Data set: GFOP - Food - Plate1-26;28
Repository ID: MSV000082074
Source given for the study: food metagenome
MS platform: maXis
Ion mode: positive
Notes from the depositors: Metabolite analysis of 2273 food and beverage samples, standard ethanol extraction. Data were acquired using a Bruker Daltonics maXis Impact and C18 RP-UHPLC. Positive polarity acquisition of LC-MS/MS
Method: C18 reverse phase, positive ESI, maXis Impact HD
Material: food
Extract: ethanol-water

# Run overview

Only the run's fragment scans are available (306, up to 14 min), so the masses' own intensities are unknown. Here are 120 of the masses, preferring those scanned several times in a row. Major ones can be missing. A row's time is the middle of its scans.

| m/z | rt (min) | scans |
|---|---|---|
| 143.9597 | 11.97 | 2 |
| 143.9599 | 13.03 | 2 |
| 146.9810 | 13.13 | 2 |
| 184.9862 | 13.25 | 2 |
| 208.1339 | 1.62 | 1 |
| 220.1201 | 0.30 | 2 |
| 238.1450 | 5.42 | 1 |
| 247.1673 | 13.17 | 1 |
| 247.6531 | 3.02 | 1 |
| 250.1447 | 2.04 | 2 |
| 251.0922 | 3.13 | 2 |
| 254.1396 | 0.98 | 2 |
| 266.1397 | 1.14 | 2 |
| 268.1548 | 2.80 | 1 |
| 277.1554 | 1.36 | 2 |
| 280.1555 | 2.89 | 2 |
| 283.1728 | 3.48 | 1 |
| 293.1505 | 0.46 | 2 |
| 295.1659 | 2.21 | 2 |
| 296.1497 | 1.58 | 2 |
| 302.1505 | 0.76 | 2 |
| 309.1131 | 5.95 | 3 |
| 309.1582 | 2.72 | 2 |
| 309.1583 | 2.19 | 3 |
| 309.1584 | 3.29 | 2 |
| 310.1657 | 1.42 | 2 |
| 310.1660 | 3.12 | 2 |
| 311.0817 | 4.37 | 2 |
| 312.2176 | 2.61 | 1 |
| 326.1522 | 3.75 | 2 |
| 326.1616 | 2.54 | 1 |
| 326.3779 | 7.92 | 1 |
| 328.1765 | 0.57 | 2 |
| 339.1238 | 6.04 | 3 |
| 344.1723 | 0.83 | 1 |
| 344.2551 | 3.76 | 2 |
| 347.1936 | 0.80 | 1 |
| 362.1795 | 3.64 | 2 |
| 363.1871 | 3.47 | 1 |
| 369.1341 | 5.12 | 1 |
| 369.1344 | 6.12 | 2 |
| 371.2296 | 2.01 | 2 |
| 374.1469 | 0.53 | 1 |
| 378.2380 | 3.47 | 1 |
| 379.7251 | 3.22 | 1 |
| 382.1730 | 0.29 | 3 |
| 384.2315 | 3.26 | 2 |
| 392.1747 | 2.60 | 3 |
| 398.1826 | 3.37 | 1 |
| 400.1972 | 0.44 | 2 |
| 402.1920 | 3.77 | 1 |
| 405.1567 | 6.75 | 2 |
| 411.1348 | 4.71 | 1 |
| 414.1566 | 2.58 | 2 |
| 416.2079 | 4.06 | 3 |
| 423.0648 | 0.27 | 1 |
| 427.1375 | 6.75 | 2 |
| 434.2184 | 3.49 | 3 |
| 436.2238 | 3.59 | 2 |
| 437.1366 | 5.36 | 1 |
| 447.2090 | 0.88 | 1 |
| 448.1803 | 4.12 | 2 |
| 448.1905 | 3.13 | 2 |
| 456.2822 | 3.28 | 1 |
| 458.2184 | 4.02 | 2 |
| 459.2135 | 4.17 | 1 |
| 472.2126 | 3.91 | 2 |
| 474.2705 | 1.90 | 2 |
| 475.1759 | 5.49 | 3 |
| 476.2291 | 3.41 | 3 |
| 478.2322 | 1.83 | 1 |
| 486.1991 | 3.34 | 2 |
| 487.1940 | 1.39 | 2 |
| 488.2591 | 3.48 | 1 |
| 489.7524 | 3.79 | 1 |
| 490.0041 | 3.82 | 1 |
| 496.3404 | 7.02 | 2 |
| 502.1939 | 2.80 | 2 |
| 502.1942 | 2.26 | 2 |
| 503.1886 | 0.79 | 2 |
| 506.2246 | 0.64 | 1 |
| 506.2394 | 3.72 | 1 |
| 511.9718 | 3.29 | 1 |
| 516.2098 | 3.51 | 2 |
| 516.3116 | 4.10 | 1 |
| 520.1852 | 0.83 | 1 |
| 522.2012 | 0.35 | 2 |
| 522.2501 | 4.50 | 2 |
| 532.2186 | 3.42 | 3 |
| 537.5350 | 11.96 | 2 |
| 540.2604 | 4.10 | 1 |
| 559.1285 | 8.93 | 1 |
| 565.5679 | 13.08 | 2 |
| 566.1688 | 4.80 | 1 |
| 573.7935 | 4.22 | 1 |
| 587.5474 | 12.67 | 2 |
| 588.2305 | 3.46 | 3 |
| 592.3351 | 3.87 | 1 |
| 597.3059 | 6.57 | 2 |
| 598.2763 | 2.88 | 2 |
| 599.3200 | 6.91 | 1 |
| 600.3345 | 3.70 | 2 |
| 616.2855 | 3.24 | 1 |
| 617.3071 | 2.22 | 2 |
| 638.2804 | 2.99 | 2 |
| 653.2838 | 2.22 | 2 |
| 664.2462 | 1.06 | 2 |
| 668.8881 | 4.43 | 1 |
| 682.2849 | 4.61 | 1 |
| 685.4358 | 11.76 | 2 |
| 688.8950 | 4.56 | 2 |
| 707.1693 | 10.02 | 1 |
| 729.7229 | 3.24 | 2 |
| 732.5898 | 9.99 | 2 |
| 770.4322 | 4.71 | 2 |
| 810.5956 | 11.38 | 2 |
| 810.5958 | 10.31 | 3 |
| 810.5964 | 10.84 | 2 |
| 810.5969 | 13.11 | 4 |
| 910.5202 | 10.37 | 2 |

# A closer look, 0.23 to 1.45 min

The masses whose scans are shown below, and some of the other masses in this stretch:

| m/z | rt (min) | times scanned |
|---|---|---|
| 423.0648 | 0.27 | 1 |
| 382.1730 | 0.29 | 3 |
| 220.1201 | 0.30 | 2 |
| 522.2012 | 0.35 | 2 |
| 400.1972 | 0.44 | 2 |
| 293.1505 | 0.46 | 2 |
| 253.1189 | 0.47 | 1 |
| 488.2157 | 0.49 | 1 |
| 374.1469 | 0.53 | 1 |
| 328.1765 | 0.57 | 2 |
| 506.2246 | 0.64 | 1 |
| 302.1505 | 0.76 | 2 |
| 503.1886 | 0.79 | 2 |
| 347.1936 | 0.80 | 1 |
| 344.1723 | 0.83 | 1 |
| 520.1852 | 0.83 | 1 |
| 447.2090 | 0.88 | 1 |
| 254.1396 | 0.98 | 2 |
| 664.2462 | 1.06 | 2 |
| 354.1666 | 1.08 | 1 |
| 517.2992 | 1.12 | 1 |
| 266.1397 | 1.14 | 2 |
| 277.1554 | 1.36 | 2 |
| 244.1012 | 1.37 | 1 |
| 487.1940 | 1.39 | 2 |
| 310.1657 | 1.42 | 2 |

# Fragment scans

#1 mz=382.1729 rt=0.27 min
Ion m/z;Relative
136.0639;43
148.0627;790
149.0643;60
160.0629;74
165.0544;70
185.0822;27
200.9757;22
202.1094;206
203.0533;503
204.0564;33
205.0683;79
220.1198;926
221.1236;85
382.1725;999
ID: [M+H]+ of C16H23N5O6; probably Zeatin-o-glucoside, CC(=CCNc1ncnc2nc[nH]c12)COC1OC(CO)C(O)C(O)C1O or a near isomer. Estimated probability 0.78.
Peaks: m/z 148.0627 C6H6N5+ | m/z 160.0629 C7H6N5+ | m/z 202.1094 C10H12N5+ | m/z 382.1725 C16H24N5O6+ (precursor)

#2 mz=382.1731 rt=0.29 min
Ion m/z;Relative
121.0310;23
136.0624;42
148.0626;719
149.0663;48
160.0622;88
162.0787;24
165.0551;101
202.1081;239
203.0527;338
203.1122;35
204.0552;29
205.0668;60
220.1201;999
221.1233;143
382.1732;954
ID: [M+H]+ of C16H23N5O6; probably Zeatin-o-glucoside, CC(=CCNc1ncnc2nc[nH]c12)COC1OC(CO)C(O)C(O)C1O or a near isomer. Estimated probability 0.78.
Peaks: m/z 136.0624 C5H6N5+ | m/z 148.0626 C6H6N5+ | m/z 165.0551 C9H9O3+ | m/z 202.1081 C9H16NO4+ | m/z 220.1201 C10H14N5O+ | m/z 382.1732 C16H24N5O6+ (precursor)

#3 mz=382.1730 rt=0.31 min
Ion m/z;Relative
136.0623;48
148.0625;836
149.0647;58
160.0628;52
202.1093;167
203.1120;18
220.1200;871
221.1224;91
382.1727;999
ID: [M+H]+ of C16H23N5O6; probably Zeatin-o-glucoside, CC(=CCNc1ncnc2nc[nH]c12)COC1OC(CO)C(O)C(O)C1O or a near isomer. Estimated probability 0.78.
Peaks: m/z 136.0623 C5H6N5+ | m/z 148.0625 C6H6N5+ | m/z 160.0628 C7H6N5+ | m/z 202.1093 C10H12N5+ | m/z 220.1200 C10H14N5O+ | m/z 382.1727 C16H24N5O6+ (precursor)

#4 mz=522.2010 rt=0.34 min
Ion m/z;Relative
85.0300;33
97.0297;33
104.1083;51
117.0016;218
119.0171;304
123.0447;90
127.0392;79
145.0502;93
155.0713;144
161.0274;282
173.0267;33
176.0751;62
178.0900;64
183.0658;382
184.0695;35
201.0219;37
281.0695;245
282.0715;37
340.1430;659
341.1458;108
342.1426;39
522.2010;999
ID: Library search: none. Tentative formulas, best first: C22H36NO11S+, score 0.15. Fragments with one fitting formula: 104.1083 C5H14NO+.

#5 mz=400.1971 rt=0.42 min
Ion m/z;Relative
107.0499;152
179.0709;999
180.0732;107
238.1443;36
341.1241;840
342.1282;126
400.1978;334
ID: Likely formula C19H30NO8 ([M]+, ion C19H30NO8+). Estimated probability 0.85.
Candidates for C19H30NO8 [M]+, with the chance of each: C[N+](C)(C)CCOC(=O)Cc1ccc(OC2OC(CO)C(O)C(O)C2O)cc1 (in silico): 0.21 | none of these: 0.79
Peaks: m/z 107.0499 C7H7O+ | m/z 179.0709 C10H11O3+ | m/z 341.1241 C16H21O8+ (C3H9N lost) | m/z 400.1978 C19H30NO8+ (precursor)

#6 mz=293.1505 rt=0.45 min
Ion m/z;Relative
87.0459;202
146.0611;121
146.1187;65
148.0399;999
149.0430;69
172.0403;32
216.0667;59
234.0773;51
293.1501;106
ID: Likely formula C15H21N2O4 ([M]+, ion C15H21N2O4+). Estimated probability 0.89.
Candidates for C15H21N2O4 [M]+, with the chance of each: C[N+](C)(C)CCOC(=O)CC1(O)C(=O)Nc2ccccc21 (in silico): 0.22 | none of these: 0.78
Peaks: m/z 146.0611 C9H8NO+ | m/z 146.1187 C7H16NO2+ | m/z 148.0399 C8H6NO2+ | m/z 216.0667 C12H10NO3+ | m/z 234.0773 C12H12NO4+ (C3H9N lost) | m/z 293.1501 C15H21N2O4+ (precursor)

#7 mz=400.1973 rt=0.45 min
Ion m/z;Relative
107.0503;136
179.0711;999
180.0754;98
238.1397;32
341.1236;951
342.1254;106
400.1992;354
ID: Likely formula C19H30NO8 ([M]+, ion C19H30NO8+). Estimated probability 0.85.
Candidates for C19H30NO8 [M]+, with the chance of each: C[N+](C)(C)CCOC(=O)Cc1ccc(OC2OC(CO)C(O)C(O)C2O)cc1 (in silico): 0.21 | none of these: 0.79
Peaks: m/z 107.0503 C7H7O+ | m/z 179.0711 C10H11O3+ | m/z 341.1236 C16H21O8+ (C3H9N lost) | m/z 400.1992 C19H30NO8+ (precursor)

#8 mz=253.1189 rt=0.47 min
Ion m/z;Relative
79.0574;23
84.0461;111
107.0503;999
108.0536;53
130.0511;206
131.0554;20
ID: [M+H]+ of C12H16N2O4; a weak lead is NC(CCC(=O)NCc1ccccc1O)C(=O)O or something close to it. Estimated probability 0.51. Likely class: Carboxylic acids and derivatives.
Peaks: m/z 107.0503 C7H7O+ | m/z 130.0511 C5H8NO3+

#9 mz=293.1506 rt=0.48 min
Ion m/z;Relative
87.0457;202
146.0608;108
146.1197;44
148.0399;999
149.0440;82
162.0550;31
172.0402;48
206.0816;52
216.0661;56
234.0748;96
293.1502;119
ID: Likely formula C15H21N2O4 ([M]+, ion C15H21N2O4+). Estimated probability 0.88.
Candidates for C15H21N2O4 [M]+, with the chance of each: C[N+](C)(C)CCOC(=O)CC1(O)C(=O)Nc2ccccc21 (in silico): 0.22 | none of these: 0.78
Peaks: m/z 146.0608 C9H8NO+ | m/z 148.0399 C8H6NO2+ | m/z 206.0816 C11H12NO3+ (C4H9NO lost) | m/z 216.0661 C12H10NO3+ | m/z 293.1502 C15H21N2O4+ (precursor)

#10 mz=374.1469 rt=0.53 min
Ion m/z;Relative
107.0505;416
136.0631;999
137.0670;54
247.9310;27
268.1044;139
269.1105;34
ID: Likely formula C17H19N5O5 ([M+H]+, ion C17H20N5O5+). Estimated probability 0.84. Likely class: Purine nucleosides.
Peaks: m/z 107.0505 C7H7O+ | m/z 136.0631 C5H6N5+ | m/z 268.1044 C10H14N5O4+

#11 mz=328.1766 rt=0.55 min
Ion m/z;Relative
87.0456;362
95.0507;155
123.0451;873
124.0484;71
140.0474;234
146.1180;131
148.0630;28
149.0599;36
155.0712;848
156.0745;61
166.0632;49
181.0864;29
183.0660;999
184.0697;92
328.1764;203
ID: Tentative composition C16H26NO6+. Estimated probability 0.59.
Peaks: m/z 123.0451 C7H7O2+ | m/z 140.0474 C7H8O3+• | m/z 146.1180 C7H16NO2+ | m/z 155.0712 C8H11O3+ | m/z 183.0660 C9H11O4+ | m/z 328.1764 C16H26NO6+ (precursor)

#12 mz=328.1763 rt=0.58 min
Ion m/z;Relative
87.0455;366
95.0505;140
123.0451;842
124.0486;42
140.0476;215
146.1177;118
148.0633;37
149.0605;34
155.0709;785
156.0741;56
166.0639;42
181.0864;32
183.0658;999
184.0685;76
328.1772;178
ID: Tentative composition C16H26NO6+. Estimated probability 0.59.
Peaks: m/z 87.0455 C4H7O2+ | m/z 95.0505 C6H7O+ | m/z 123.0451 C7H7O2+ | m/z 140.0476 C7H8O3+• | m/z 146.1177 C7H16NO2+ | m/z 155.0709 C8H11O3+ | m/z 183.0658 C9H11O4+ | m/z 328.1772 C16H26NO6+ (precursor)

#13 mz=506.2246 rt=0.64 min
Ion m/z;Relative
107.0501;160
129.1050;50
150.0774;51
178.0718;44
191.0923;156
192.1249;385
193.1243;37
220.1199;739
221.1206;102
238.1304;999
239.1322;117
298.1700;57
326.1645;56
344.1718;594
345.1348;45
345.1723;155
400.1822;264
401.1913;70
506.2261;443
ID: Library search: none. Tentative formulas, best first: C22H36NO12+, score 0.71; C26H36NO7S+, score 0.09. If C22H36NO12+: assigned ions: 400.1822 C15H30NO11+, 345.1348 C19H21O6+, 344.1718 C16H26NO7+, 238.1304 C9H20NO6+, 220.1199 C9H18NO5+, 192.1249 C8H18NO4+, 191.0923 C8H15O5+, 178.0718 C6H12NO5+, 150.0774 C5H12NO4+, 107.0501 C7H7O+. Mass differences fit C6H10O5 to 344.1718.

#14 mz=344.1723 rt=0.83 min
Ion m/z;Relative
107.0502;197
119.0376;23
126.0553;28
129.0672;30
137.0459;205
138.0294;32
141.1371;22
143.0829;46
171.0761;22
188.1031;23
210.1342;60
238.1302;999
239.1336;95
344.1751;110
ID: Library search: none. No formula scored well. Fragments with one fitting formula: 107.0502 C7H7O+.

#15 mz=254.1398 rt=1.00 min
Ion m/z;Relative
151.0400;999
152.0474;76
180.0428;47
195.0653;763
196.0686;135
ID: Likely formula C13H20NO4 ([M]+, ion C13H20NO4+). Estimated probability 0.94. Likely class: Benzene and substituted derivatives.
Candidates for C13H20NO4 [M]+, with the chance of each: 2-(4-hydroxy-3-methoxybenzoyl)oxyethyl-trimethylazanium, COc1cc(C(=O)OCC[N+](C)(C)C)ccc1O (in silico): 0.19 | none of these: 0.81
Peaks: m/z 151.0400 C8H7O3+ | m/z 195.0653 C10H11O4+ (C3H9N lost)

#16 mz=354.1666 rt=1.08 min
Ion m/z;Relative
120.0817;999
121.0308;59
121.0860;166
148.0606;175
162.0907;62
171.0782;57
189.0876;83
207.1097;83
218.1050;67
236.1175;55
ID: Likely formula C16H23N3O6 ([M+H]+, ion C16H24N3O6+). Estimated probability 0.98. Likely class: Polypeptides.
Candidates for C16H23N3O6 [M+H]+, with the chance of each: Ser-Phe-Thr, CC(O)C(NC(=O)C(Cc1ccccc1)NC(=O)C(N)CO)C(=O)O: 0.07 | Phe-Ser-Thr, CC(O)C(NC(=O)C(CO)NC(=O)C(N)Cc1ccccc1)C(=O)O: 0.06 | none of these: 0.87
Peaks: m/z 120.0817 C8H10N+ | m/z 148.0606 C5H10NO4+ | m/z 171.0782 C7H11N2O3+ | m/z 189.0876 C7H13N2O4+

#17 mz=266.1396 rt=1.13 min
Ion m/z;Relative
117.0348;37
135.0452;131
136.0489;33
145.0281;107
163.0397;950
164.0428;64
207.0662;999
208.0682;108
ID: Level 2: Caffeoylcholine | C14H20NO4 | [M]+ | C[N+](C)(C)CCOC(=O)C=Cc1ccc(O)c(O)c1.
Peaks: m/z 117.0348 C8H5O+ | m/z 135.0452 C8H7O2+ from *C=Cc1ccc(O)c(O)c1 | m/z 163.0397 C9H7O3+ caffeoyl acylium | m/z 207.0662 C11H11O4+ from *CCOC(=O)C=Cc1ccc(O)c(O)c1

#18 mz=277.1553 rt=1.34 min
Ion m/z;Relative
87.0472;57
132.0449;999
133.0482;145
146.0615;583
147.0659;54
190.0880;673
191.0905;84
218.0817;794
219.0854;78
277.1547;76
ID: Tentative composition C15H21N2O3+. Estimated probability 0.81.
Candidates for C15H21N2O3 [M]+, with the chance of each: C[N+](C)(C)CCOC(=O)CC1C(=O)Nc2ccccc21 (in silico): 0.13 | none of these: 0.87
Peaks: m/z 132.0449 C8H6NO+ | m/z 146.0615 C9H8NO+ | m/z 190.0880 C11H12NO2+ (C4H9NO lost) | m/z 218.0817 C12H12NO3+ (C3H9N lost) | m/z 277.1547 C15H21N2O3+ (precursor)

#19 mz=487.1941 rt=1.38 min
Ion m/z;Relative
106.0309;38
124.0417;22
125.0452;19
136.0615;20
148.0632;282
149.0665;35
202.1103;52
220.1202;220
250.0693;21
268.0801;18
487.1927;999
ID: Likely formula C21H27NO11 ([M+NH4]+, ion C21H31N2O11+). A better scan would help confirm this. Estimated probability 0.85.
Peaks: m/z 125.0452 C3H9O5+ | m/z 136.0615 C4H10NO4+ | m/z 148.0632 C8H8N2O+• | m/z 202.1103 C12H14N2O+• | m/z 220.1202 C9H18NO5+ | m/z 487.1927 C21H31N2O11+ (precursor)

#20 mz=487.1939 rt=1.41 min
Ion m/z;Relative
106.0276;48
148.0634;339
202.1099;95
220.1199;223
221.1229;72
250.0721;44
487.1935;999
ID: Likely formula C21H27NO11 ([M+NH4]+, ion C21H31N2O11+). A better scan would help confirm this. Estimated probability 0.87.
Peaks: m/z 148.0634 C8H8N2O+• | m/z 220.1199 C9H18NO5+ | m/z 250.0721 C12H12NO5+ | m/z 487.1935 C21H31N2O11+ (precursor)

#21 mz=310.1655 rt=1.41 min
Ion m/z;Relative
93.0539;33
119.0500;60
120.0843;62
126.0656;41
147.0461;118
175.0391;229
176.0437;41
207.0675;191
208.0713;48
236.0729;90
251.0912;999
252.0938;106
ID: Tentative composition C16H24NO5+. The call may need more than this one scan.

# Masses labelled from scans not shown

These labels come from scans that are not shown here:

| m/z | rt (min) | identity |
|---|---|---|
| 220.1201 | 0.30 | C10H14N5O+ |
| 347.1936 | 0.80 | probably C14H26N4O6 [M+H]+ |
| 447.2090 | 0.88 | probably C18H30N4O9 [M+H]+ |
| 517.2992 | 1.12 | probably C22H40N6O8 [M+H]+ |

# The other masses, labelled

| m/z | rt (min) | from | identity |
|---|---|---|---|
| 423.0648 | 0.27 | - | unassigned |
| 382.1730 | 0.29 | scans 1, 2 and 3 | likely Zeatin-o-glucoside or an isomer, C16H23N5O6 [M+H]+ |
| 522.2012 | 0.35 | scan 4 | unassigned |
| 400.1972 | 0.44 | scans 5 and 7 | probably C19H30NO8 [M]+ |
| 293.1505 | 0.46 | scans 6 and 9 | probably C15H21N2O4 [M]+ |
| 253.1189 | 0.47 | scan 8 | tentatively NC(CCC(=O)NCc1ccccc1O)C(=O)O or an isomer, C12H16N2O4 [M+H]+ |
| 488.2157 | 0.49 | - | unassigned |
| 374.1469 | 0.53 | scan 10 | probably C17H19N5O5 [M+H]+ |
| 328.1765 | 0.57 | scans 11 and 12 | tentatively C16H26NO6+ |
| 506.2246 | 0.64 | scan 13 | unassigned |
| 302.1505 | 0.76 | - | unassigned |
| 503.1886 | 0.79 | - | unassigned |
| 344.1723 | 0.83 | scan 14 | unassigned |
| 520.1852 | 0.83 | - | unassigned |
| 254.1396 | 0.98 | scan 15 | probably C13H20NO4 [M]+ |
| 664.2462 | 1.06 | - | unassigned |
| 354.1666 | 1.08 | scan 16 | probably C16H23N3O6 [M+H]+ |
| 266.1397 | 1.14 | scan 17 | putatively Caffeoylcholine, C14H20NO4 [M]+ |
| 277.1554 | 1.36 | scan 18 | tentatively C15H21N2O3+ |
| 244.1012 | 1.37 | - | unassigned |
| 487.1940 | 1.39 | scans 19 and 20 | probably C21H27NO11 [M+NH4]+ |
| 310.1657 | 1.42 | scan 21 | tentatively C16H24NO5+ |